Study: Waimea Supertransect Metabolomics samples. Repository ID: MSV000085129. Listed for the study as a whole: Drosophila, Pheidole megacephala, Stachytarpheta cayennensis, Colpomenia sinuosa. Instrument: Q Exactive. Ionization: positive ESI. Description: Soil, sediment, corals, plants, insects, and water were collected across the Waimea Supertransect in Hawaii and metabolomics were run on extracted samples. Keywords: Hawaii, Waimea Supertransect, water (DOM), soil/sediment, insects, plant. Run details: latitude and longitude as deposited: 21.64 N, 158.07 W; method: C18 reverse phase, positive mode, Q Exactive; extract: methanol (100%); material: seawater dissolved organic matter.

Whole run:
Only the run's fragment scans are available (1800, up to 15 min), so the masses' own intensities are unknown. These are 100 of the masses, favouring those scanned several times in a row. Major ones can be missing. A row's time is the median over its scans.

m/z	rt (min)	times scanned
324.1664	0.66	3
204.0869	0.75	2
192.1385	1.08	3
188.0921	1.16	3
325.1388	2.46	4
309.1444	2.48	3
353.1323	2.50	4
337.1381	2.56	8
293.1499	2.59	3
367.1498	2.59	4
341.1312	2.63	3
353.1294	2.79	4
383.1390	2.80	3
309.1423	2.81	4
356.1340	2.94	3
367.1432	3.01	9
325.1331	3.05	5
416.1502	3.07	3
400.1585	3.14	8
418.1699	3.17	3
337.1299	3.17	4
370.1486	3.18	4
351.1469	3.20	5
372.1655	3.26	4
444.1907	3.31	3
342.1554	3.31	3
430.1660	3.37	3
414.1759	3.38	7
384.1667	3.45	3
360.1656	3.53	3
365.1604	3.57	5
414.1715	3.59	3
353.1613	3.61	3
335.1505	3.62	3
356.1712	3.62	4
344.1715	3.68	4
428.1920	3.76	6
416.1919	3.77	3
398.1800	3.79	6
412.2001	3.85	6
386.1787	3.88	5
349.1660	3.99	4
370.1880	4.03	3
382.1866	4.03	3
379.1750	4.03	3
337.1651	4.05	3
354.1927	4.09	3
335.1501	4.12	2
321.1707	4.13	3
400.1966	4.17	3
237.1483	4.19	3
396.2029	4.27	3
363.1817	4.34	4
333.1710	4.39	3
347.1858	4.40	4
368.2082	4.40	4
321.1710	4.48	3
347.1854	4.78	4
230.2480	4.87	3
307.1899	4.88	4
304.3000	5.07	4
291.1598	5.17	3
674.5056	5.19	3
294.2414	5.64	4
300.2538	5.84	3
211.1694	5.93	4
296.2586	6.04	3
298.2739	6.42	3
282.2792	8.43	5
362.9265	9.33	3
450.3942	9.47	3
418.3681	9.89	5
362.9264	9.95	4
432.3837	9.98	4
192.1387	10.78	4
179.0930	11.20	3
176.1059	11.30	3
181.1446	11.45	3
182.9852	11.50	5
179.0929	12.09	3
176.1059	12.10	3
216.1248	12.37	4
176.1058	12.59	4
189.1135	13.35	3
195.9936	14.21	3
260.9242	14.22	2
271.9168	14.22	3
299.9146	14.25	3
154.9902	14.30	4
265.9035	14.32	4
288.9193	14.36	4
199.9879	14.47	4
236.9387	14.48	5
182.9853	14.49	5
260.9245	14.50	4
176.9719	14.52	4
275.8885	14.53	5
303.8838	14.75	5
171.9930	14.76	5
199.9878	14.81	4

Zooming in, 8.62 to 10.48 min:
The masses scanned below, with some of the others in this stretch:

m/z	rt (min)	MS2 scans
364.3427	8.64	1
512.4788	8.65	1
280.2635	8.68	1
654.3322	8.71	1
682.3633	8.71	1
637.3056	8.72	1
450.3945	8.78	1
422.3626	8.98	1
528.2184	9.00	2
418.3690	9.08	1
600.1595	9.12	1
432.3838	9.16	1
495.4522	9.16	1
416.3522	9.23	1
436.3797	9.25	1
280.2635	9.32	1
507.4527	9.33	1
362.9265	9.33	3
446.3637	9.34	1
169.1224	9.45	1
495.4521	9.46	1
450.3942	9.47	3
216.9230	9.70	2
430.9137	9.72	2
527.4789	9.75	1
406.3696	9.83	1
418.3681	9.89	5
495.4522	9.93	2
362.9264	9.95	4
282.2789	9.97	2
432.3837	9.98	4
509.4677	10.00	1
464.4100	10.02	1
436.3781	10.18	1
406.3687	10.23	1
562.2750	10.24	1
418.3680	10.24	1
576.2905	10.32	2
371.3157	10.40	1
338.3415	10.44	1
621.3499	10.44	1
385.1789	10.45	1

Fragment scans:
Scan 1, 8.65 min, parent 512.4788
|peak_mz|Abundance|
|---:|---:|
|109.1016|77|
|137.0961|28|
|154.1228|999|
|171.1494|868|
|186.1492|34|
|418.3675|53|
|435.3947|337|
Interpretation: Formula candidates: C30H62N3O3+ 0.67. If right, neutral C30H61N3O3, [M+H]+. Assuming C30H62N3O3+: assigned ions: 435.3947 C27H51N2O2+, 171.1494 C9H19N2O+, 154.1228 C9H16NO+, 109.1016 C8H13+. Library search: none.

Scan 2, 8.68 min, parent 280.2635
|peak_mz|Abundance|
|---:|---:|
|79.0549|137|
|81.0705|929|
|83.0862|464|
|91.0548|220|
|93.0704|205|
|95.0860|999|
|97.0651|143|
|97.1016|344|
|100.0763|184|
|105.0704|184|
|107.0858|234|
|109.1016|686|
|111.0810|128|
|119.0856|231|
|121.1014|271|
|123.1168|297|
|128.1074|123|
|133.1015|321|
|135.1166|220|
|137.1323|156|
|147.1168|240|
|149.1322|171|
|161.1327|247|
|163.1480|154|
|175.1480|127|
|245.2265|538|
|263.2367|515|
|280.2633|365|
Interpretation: Likely the lipid FA 18:2 amide (C18H33NO, [M+H]+). (p = 0.79).
Fragment ions: 280.2633 C18H34NO+ (precursor); 263.2367 C18H31O+ (NH3 lost); 245.2265 C18H29+ (H2O + NH3 lost); 163.1480 C12H19+; 149.1322 C11H17+; 147.1168 C11H15+; 137.1323 C10H17+; 135.1166 C10H15+; 133.1015 C10H13+; 128.1074 C7H14NO+; 123.1168 C9H15+; 121.1014 C9H13+; 119.0856 C9H11+; 111.0810 C7H11O+; 109.1016 C8H13+; 107.0858 C8H11+; 105.0704 C8H9+; 100.0763 C5H10NO+; 97.1016 C7H13+; 97.0651 C6H9O+; 95.0860 C7H11+; 93.0704 C7H9+; 91.0548 C7H7+; 83.0862 C6H11+; 81.0705 C6H9+; 79.0549 C6H7+

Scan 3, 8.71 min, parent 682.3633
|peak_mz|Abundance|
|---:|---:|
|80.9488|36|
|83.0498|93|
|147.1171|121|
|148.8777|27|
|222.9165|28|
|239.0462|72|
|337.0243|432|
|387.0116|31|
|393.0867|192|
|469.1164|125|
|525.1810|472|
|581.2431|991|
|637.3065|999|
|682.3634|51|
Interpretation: Neutral losses: C2H7N to 637.3065. Low-mass fragments fit 147.1171 C11H15+, 83.0498 C5H7O+. Formula candidates: C35H56NO10S+ 0.16. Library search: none.

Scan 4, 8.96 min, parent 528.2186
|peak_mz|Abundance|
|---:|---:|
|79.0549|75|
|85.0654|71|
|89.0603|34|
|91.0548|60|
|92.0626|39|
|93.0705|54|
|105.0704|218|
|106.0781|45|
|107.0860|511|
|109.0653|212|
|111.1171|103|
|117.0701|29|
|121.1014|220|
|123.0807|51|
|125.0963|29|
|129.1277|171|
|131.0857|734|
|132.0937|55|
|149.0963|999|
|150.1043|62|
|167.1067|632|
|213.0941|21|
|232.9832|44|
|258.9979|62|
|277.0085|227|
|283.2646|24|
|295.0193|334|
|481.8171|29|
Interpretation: Low-mass fragments fit 131.0857 C10H11+, 121.1014 C9H13+, 111.1171 C8H15+, 107.0860 C8H11+, 105.0704 C8H9+, 93.0705 C7H9+, 91.0548 C7H7+, 85.0654 C5H9O+, 79.0549 C6H7+. No confident formula. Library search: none.

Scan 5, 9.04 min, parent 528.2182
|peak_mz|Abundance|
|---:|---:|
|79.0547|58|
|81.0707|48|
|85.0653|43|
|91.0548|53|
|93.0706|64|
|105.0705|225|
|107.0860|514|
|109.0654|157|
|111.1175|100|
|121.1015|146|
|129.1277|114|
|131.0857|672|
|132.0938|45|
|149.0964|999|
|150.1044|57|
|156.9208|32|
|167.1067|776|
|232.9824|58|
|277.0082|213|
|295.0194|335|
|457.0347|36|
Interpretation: Low-mass fragments fit 131.0857 C10H11+, 121.1015 C9H13+, 111.1175 C8H15+, 107.0860 C8H11+, 105.0705 C8H9+, 93.0706 C7H9+, 91.0548 C7H7+, 79.0547 C6H7+. No confident formula. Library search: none.

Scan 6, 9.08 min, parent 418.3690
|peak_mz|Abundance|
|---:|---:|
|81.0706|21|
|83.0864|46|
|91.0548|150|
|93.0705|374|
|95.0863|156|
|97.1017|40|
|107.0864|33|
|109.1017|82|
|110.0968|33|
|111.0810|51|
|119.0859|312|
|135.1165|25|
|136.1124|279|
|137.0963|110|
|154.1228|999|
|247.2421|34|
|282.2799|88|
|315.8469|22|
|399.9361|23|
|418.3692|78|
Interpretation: Ion formula probably C27H48NO2+. (p = 0.60).
Fragment ions: 418.3692 C27H48NO2+ (precursor); 282.2799 C18H36NO+; 154.1228 C9H16NO+; 137.0963 C9H13O+; 136.1124 C9H14N+; 119.0859 C9H11+; 111.0810 C7H11O+; 109.1017 C8H13+; 97.1017 C7H13+; 95.0863 C7H11+; 93.0705 C7H9+; 91.0548 C7H7+; 83.0864 C6H11+

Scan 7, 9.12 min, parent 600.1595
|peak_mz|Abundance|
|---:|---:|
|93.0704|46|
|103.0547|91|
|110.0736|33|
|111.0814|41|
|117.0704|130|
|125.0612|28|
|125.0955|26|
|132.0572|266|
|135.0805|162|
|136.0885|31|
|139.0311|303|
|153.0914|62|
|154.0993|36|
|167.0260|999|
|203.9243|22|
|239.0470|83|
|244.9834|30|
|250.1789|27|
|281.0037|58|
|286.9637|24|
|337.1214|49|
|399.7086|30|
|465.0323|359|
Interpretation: Low-mass fragments fit 117.0704 C9H9+, 103.0547 C8H7+. No confident formula. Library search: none.

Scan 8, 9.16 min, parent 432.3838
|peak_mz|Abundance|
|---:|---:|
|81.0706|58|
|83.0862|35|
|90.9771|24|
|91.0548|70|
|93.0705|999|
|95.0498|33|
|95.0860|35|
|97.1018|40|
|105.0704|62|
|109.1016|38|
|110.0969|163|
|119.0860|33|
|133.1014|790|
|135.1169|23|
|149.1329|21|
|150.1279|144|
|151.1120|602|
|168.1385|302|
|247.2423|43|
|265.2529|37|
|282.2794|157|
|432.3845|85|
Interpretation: C28H50NO2+; most likely C28H49NO2 as [M+H]+. No structure assigned. (p = 0.77).
Fragment ions: 432.3845 C28H50NO2+ (precursor); 282.2794 C18H36NO+; 247.2423 C18H31+; 168.1385 C10H18NO+; 151.1120 C10H15O+; 150.1279 C10H16N+; 133.1014 C10H13+; 110.0969 C7H12N+; 105.0704 C8H9+; 97.1018 C7H13+; 93.0705 C7H9+; 91.0548 C7H7+; 81.0706 C6H9+

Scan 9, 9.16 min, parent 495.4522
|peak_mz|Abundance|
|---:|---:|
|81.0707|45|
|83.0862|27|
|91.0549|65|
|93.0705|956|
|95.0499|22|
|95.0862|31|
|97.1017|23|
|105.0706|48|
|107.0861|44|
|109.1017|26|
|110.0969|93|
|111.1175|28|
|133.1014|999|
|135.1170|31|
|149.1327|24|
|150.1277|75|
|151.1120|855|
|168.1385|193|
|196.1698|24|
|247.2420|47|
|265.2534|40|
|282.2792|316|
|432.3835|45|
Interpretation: Formula candidates: C30H59N2O3+ 0.68. If right, neutral C30H58N2O3, [M+H]+. Assuming C30H59N2O3+: fragments: 432.3835 C28H50NO2+, 282.2792 C18H36NO+, 265.2534 C18H33O+, 247.2420 C18H31+, 168.1385 C10H18NO+, 151.1120 C10H15O+, 150.1277 C10H16N+, 133.1014 C10H13+, 110.0969 C7H12N+, 107.0861 C8H11+, 105.0706 C8H9+, 93.0705 C7H9+, 91.0549 C7H7+, 81.0707 C6H9+. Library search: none.

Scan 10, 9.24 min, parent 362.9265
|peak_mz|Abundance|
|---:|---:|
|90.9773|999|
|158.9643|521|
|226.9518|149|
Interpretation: Reads as salt cluster ion. (p = 0.94)

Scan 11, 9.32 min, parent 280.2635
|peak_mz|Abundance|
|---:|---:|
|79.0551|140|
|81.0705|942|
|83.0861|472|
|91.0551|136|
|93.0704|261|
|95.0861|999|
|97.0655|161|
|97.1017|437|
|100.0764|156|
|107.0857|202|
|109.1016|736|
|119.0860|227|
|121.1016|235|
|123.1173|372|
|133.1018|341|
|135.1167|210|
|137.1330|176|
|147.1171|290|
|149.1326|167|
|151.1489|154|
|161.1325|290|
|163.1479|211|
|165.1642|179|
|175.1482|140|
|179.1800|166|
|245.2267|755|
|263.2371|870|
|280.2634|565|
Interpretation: Likely the lipid FA 18:2 amide (C18H33NO, [M+H]+). (p = 0.79).
Fragment ions: 280.2634 C18H34NO+ (precursor); 263.2371 C18H31O+ (NH3 lost); 245.2267 C18H29+ (H2O + NH3 lost); 179.1800 C13H23+; 165.1642 C12H21+; 163.1479 C12H19+; 151.1489 C11H19+; 149.1326 C11H17+; 147.1171 C11H15+; 137.1330 C10H17+; 135.1167 C10H15+; 133.1018 C10H13+; 123.1173 C9H15+; 121.1016 C9H13+; 119.0860 C9H11+; 109.1016 C8H13+; 107.0857 C8H11+; 100.0764 C5H10NO+; 97.1017 C7H13+; 97.0655 C6H9O+; 95.0861 C7H11+; 93.0704 C7H9+; 91.0551 C7H7+; 83.0861 C6H11+; 81.0705 C6H9+; 79.0551 C6H7+

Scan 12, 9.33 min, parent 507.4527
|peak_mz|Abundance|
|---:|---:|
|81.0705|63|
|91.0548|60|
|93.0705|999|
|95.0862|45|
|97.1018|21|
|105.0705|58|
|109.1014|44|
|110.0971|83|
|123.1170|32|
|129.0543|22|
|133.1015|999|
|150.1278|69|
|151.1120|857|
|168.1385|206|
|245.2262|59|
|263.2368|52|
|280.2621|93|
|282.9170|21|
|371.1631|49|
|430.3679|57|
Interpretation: Ion formula probably C31H59N2O3+. This ion alone may not settle the call. (p = 0.58).
Fragment ions: 430.3679 C28H48NO2+; 263.2368 C18H31O+; 245.2262 C18H29+; 168.1385 C10H18NO+; 151.1120 C10H15O+; 150.1278 C10H16N+; 133.1015 C10H13+; 110.0971 C7H12N+; 109.1014 C8H13+; 105.0705 C8H9+; 95.0862 C7H11+; 93.0705 C7H9+; 91.0548 C7H7+; 81.0705 C6H9+

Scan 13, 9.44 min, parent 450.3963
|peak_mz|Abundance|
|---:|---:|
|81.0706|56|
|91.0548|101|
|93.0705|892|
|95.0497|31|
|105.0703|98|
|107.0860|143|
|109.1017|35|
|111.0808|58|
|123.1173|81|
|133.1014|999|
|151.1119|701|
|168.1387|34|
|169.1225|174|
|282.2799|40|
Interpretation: Ion formula C28H52NO3+; adduct and structure open. A better scan would help confirm this. (p = 0.97).
Fragment ions: 282.2799 C18H36NO+; 169.1225 C10H17O2+; 151.1119 C10H15O+; 133.1014 C10H13+; 123.1173 C9H15+; 111.0808 C7H11O+; 107.0860 C8H11+; 105.0703 C8H9+; 93.0705 C7H9+; 91.0548 C7H7+; 81.0706 C6H9+

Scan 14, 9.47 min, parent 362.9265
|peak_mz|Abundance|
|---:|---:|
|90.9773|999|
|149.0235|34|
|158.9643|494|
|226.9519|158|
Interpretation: Reads as salt cluster ion. (p = 0.94)

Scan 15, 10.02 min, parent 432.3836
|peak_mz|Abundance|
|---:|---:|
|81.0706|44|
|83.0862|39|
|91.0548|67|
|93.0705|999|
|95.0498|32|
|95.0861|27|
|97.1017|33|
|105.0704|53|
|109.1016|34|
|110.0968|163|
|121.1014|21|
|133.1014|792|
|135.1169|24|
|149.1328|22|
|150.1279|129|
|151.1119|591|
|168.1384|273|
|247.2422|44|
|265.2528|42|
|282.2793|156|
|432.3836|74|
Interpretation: C28H50NO2+; most likely C28H49NO2 as [M+H]+. No structure assigned. (p = 0.77).
Fragment ions: 432.3836 C28H50NO2+ (precursor); 282.2793 C18H36NO+; 265.2528 C18H33O+; 247.2422 C18H31+; 168.1384 C10H18NO+; 151.1119 C10H15O+; 150.1279 C10H16N+; 133.1014 C10H13+; 110.0968 C7H12N+; 105.0704 C8H9+; 93.0705 C7H9+; 91.0548 C7H7+; 81.0706 C6H9+

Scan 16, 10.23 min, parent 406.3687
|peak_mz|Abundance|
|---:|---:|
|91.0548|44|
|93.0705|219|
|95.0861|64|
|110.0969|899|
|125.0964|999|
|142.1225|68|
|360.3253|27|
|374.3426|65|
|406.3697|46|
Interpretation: C26H48NO2+; most likely C26H47NO2 as [M+H]+. No structure assigned. (p = 0.86).
Fragment ions: 406.3697 C26H48NO2+ (precursor); 374.3426 C25H44NO+ (CH4O lost); 142.1225 C8H16NO+; 125.0964 C8H13O+; 110.0969 C7H12N+; 95.0861 C7H11+; 93.0705 C7H9+; 91.0548 C7H7+

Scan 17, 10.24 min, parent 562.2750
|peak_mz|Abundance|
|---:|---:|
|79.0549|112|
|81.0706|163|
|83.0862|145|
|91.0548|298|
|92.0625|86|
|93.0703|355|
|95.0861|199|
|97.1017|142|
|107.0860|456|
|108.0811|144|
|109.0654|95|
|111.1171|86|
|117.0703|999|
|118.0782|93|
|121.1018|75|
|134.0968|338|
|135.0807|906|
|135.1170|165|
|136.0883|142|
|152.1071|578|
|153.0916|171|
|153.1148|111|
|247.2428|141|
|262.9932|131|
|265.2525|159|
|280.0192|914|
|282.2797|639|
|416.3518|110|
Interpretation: Low-mass fragments fit 135.1170 C10H15+, 134.0968 C9H12N+, 121.1018 C9H13+, 117.0703 C9H9+, 111.1171 C8H15+, 108.0811 C7H10N+, 107.0860 C8H11+, 97.1017 C7H13+, 95.0861 C7H11+, 93.0703 C7H9+, 91.0548 C7H7+, 83.0862 C6H11+, 81.0706 C6H9+, 79.0549 C6H7+. No confident formula. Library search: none.

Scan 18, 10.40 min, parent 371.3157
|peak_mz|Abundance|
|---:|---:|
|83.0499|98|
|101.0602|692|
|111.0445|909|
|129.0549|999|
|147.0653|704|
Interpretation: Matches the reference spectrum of Di(2-ethylhexyl) adipate. Formula C22H42O4, ion [M+H]+, structure CCCCC(CC)COC(=O)CCCCC(=O)OCC(CC)CCCC.
Fragment ions: 147.0653 C6H11O4+; 129.0549 C6H9O3+; 111.0445 C6H7O2+; 101.0602 C5H9O2+; 83.0499 C5H7O+

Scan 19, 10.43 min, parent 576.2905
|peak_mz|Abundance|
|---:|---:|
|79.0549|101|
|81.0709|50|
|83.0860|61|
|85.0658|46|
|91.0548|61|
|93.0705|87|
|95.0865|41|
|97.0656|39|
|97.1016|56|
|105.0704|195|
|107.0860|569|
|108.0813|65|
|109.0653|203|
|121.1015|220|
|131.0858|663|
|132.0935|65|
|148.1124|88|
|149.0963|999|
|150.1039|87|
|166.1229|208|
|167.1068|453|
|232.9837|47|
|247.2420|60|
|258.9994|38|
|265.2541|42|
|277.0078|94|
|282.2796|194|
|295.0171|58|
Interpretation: Low-mass fragments fit 148.1124 C10H14N+, 131.0858 C10H11+, 121.1015 C9H13+, 108.0813 C7H10N+, 107.0860 C8H11+, 105.0704 C8H9+, 97.1016 C7H13+, 93.0705 C7H9+, 91.0548 C7H7+, 83.0860 C6H11+, 81.0709 C6H9+, 79.0549 C6H7+. No confident formula. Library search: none.

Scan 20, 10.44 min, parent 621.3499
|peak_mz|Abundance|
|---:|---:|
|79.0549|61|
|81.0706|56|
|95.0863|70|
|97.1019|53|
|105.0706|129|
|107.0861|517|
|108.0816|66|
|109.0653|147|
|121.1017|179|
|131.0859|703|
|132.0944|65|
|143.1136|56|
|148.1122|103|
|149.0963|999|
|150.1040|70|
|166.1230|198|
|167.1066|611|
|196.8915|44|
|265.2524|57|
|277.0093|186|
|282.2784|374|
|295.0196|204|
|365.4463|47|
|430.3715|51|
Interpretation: Low-mass fragments fit 148.1122 C10H14N+, 131.0859 C10H11+, 121.1017 C9H13+, 108.0816 C7H10N+, 107.0861 C8H11+, 105.0706 C8H9+, 97.1019 C7H13+, 95.0863 C7H11+, 81.0706 C6H9+, 79.0549 C6H7+. No confident formula. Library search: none.

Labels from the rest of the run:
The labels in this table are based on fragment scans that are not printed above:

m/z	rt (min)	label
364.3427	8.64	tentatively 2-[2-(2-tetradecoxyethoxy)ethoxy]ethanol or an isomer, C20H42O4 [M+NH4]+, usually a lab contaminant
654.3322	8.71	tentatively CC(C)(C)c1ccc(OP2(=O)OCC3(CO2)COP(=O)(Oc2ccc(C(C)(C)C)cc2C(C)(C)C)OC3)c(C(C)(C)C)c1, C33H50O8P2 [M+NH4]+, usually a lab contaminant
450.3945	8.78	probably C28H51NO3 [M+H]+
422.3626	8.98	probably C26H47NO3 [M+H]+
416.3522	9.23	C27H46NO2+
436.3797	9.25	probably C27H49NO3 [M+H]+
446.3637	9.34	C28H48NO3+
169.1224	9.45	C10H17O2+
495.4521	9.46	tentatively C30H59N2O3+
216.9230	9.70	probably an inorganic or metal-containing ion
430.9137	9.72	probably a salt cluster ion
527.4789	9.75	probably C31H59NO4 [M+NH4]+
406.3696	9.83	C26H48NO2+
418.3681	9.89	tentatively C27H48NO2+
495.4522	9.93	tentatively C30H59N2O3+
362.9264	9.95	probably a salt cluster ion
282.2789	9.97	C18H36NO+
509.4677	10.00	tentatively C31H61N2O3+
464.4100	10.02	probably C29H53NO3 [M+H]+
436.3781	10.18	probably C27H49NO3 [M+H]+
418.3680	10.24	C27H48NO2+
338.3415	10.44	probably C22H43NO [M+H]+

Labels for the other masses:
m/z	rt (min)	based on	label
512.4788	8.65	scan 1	unknown
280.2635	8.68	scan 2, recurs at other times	likely FA 18:2 amide, C18H33NO [M+H]+ (perhaps background, or a peak's tail)
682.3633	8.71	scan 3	unknown
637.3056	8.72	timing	probably [M+H]+ of the molecule that gives 654.3322 (C33H50O8P2), usually a lab contaminant
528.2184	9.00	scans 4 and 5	unknown
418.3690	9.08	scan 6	tentatively C27H48NO2+
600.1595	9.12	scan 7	unknown
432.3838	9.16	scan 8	probably C28H49NO2 [M+H]+
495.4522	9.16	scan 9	unknown
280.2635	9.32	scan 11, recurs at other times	likely FA 18:2 amide, C18H33NO [M+H]+ (perhaps background, or a peak's tail)
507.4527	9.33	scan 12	tentatively C31H59N2O3+
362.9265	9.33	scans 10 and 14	probably a salt cluster ion
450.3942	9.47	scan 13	probably C28H52NO3+
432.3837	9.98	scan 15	probably C28H49NO2 [M+H]+
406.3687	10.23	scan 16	probably C26H47NO2 [M+H]+
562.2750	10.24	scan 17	unknown
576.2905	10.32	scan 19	unknown
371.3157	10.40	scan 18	putatively Di(2-ethylhexyl) adipate, C22H42O4 [M+H]+, usually a lab contaminant
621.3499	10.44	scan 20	unknown
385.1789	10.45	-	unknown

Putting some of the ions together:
- At 8.71 min, 2 masses probably come from one molecule, tentatively CC(C)(C)c1ccc(OP2(=O)OCC3(CO2)COP(=O)(Oc2ccc(C(C)(C)C)cc2C(C)(C)C)OC3)c(C(C)(C)C)c1 (C33H50O8P2), usually a lab contaminant: 654.3322 [M+NH4]+ and 637.3056 [M+H]+.